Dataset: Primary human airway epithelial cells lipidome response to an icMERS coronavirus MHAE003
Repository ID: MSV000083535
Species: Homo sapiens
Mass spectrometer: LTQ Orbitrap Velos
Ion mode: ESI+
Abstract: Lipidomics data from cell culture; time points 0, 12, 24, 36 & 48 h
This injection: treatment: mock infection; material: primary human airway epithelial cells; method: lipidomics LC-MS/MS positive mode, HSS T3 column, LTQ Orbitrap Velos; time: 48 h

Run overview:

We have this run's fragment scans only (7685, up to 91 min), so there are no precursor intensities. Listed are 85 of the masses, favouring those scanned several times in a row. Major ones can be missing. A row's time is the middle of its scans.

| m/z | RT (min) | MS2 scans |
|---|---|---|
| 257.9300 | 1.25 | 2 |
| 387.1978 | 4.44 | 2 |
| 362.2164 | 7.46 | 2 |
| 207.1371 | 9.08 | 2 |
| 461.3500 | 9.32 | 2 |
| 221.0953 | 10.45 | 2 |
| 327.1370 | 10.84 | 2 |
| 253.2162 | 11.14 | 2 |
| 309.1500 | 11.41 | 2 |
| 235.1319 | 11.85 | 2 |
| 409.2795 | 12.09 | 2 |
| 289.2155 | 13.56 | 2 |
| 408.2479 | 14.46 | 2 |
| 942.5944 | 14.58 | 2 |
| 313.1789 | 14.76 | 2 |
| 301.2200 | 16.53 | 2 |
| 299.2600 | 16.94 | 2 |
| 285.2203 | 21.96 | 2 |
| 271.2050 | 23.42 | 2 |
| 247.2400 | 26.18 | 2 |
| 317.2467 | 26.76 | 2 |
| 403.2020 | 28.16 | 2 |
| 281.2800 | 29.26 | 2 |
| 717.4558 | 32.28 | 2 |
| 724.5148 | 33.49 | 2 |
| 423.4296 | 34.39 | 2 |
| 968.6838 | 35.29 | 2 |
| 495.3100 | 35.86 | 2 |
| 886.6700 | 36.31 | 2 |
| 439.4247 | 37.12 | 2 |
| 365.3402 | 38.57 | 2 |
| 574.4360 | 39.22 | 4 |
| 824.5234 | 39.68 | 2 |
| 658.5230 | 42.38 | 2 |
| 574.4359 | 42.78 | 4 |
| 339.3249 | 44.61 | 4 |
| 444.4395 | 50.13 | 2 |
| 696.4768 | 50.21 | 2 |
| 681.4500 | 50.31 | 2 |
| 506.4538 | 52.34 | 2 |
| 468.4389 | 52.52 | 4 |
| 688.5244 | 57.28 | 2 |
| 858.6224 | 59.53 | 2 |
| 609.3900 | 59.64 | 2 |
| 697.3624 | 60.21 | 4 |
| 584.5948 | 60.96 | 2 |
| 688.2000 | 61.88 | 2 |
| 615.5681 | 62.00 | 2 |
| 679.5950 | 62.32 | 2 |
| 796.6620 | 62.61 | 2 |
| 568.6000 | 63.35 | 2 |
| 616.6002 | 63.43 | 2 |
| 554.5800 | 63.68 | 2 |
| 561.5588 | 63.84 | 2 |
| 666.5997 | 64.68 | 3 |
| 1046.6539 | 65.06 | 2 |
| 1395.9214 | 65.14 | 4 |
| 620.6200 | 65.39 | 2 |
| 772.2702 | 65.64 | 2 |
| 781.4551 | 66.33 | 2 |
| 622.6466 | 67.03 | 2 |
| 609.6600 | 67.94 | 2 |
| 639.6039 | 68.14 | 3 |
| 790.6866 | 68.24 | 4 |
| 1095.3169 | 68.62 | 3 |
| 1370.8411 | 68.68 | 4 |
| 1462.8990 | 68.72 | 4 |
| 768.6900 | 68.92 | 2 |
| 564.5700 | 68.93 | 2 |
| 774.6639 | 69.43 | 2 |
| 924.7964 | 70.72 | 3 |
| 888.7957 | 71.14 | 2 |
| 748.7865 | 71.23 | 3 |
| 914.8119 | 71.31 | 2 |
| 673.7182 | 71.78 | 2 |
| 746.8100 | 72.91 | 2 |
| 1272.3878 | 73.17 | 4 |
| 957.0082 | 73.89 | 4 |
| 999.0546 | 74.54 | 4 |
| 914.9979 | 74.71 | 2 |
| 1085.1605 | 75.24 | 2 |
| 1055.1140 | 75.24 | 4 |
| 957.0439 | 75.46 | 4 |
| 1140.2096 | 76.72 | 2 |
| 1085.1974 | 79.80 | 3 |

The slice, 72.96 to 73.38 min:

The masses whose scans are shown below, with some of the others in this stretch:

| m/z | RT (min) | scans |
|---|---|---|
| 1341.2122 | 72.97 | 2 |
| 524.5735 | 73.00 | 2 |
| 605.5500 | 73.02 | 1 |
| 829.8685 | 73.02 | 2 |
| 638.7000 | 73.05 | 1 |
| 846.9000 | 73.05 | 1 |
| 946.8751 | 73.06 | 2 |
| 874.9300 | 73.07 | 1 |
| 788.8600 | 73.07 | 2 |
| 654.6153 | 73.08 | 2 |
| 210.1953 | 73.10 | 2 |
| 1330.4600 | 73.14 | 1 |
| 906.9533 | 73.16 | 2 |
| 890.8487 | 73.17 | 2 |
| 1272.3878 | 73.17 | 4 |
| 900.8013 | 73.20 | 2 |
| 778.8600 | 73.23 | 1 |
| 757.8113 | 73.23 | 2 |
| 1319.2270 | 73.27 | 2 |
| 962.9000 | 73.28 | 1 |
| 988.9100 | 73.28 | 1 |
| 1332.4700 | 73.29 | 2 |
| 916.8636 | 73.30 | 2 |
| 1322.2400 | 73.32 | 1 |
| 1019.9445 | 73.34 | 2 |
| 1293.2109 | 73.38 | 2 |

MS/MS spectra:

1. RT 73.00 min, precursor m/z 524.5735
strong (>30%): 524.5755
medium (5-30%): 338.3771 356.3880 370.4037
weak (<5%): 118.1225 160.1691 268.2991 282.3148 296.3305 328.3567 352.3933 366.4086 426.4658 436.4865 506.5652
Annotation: The ion is C35H74NO+.

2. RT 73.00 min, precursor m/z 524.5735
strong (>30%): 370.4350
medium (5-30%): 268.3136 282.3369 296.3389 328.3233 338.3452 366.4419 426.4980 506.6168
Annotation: The ion is C35H74NO+. A better scan would help confirm this.

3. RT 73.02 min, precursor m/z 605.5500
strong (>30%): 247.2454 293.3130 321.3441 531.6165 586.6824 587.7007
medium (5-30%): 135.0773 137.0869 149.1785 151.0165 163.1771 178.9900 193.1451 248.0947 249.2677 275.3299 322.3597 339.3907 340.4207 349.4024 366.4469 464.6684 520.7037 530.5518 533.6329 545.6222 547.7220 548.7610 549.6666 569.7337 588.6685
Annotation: Best ion formula, uncertain: C39H73O4+. A better scan would help confirm this.

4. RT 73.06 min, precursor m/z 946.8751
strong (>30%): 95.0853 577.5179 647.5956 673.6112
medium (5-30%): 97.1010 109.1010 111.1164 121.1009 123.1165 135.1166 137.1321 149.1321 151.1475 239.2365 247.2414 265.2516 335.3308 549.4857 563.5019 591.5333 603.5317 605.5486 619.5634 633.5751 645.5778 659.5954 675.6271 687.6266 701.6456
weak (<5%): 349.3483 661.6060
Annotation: Peaks explained: 673.6112 C44H81O4+, 647.5956 C42H79O4+. [M+NH4]+ of TG 57:2, C60H112O6 (rule-based lipid annotation).

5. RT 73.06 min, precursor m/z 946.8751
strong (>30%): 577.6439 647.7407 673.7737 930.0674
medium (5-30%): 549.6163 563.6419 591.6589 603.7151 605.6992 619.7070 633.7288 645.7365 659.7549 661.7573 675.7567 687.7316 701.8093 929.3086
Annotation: Fragment formulas: 687.7316 C48H95O+, 661.7573 C47H97+, 647.7407 C46H95+, 619.7070 C44H91+. Best ion formula, uncertain: C60H116NO6+.

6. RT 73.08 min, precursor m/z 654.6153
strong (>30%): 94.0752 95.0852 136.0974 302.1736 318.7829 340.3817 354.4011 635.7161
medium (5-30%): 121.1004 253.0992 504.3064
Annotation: Best ion formula, uncertain: C44H80NO2+.

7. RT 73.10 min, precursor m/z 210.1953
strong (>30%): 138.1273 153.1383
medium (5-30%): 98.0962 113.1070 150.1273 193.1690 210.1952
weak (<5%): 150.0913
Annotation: Likely formula C12H23N3 ([M+H]+, ion C12H24N3+).

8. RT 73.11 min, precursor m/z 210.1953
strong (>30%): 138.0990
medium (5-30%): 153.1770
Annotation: The ion is C12H24N3+. A better scan would help confirm this. Much of the strong signal is not assigned to this ion.

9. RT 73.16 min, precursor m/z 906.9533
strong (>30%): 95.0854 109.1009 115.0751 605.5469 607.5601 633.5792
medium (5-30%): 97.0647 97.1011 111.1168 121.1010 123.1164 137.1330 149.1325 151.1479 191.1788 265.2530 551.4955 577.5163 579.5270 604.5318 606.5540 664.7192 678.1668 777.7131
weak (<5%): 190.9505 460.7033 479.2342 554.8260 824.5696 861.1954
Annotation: Fragments with one fitting formula: 123.1164 C9H15+, 111.1168 C8H15+, 109.1009 C8H13+, 97.1011 C7H13+, 95.0854 C7H11+.

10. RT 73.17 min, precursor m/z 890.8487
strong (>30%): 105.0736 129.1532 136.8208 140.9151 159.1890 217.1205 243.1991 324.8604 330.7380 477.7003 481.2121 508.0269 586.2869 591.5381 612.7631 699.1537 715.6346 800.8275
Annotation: Best ion formula, uncertain: C57H112NO5+.

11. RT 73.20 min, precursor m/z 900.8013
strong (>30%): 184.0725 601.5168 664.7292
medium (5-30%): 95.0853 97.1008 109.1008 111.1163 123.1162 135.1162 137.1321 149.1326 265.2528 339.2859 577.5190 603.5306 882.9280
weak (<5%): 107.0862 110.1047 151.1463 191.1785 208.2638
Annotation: Peaks explained: 664.7292 C45H94NO+, 601.5168 C39H69O4+, 109.1008 C8H13+. Formula only (level 4): ion C57H106NO6+; adduct uncertain.

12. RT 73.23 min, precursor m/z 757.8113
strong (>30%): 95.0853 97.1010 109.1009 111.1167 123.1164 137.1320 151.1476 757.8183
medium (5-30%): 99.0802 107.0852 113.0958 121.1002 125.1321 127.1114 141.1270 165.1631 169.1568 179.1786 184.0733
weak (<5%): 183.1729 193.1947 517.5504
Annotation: Fragments with one fitting formula: 137.1320 C10H17+, 123.1164 C9H15+, 109.1009 C8H13+, 97.1010 C7H13+, 95.0853 C7H11+. Ranked ion formulas (unconfirmed): C53H105O+, score 0.47.

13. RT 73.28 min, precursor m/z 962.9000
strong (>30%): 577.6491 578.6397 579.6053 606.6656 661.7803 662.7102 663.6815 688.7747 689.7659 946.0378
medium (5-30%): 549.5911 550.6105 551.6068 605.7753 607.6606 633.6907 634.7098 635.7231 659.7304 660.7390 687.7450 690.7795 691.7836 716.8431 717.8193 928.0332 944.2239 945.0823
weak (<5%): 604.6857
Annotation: Best ion formula, uncertain: C61H118NO6+. The selected precursor is its M+2 isotope peak.

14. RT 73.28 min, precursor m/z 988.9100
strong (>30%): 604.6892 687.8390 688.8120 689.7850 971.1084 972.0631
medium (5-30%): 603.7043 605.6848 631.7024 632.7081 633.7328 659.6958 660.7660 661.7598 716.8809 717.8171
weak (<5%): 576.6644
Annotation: Best ion formula, uncertain: C63H120NO6+. The selected precursor is its M+2 isotope peak.

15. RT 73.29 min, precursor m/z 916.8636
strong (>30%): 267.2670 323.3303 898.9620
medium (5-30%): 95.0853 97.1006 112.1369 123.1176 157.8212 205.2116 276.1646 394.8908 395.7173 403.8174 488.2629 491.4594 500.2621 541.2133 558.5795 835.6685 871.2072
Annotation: Fragments with one fitting formula: 123.1176 C9H15+, 97.1006 C7H13+, 95.0853 C7H11+.

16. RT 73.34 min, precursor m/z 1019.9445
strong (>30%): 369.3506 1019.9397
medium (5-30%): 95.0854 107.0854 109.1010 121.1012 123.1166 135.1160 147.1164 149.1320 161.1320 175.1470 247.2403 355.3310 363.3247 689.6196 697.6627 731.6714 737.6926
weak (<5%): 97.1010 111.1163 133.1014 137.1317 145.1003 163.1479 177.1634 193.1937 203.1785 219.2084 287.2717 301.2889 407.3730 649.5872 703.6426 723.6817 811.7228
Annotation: Fragments with one fitting formula: 161.1320 C12H17+, 149.1320 C11H17+, 135.1160 C10H15+, 109.1010 C8H13+, 95.0854 C7H11+.

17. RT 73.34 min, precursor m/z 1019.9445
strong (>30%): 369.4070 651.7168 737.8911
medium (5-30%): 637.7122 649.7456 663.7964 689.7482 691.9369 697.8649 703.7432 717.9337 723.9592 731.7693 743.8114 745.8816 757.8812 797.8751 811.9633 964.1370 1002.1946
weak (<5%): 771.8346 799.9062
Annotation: Best ion formula, uncertain: C72H123O2+. A better scan would help confirm this.

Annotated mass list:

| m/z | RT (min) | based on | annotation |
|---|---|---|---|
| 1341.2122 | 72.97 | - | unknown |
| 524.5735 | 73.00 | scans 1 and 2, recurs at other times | C35H74NO+ (perhaps background, or a peak's tail) |
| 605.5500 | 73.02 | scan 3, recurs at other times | tentatively C39H73O4+ (perhaps background, or a peak's tail) |
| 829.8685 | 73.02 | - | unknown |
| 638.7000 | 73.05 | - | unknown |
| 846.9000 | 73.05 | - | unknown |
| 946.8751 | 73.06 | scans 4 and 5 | TG 57:2, C60H112O6 [M+NH4]+ |
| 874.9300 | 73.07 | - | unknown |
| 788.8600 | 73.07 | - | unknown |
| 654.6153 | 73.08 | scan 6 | tentatively C44H80NO2+ |
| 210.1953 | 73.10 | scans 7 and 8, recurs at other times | probably C12H23N3 [M+H]+ (perhaps background, or a peak's tail) |
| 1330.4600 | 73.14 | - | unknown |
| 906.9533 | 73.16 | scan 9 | unknown |
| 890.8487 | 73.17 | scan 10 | tentatively C57H112NO5+ |
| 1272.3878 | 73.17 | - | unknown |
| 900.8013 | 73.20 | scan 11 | C57H106NO6+ |
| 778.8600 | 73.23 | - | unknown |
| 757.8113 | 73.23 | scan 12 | unknown |
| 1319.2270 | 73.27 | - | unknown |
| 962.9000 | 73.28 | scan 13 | perhaps an isotope peak of C61H118NO6+ |
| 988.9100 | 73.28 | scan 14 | perhaps an isotope peak of C63H120NO6+ |
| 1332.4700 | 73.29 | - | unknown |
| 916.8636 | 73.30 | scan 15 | unknown |
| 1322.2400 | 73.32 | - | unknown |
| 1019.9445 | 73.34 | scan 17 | tentatively C72H123O2+ |
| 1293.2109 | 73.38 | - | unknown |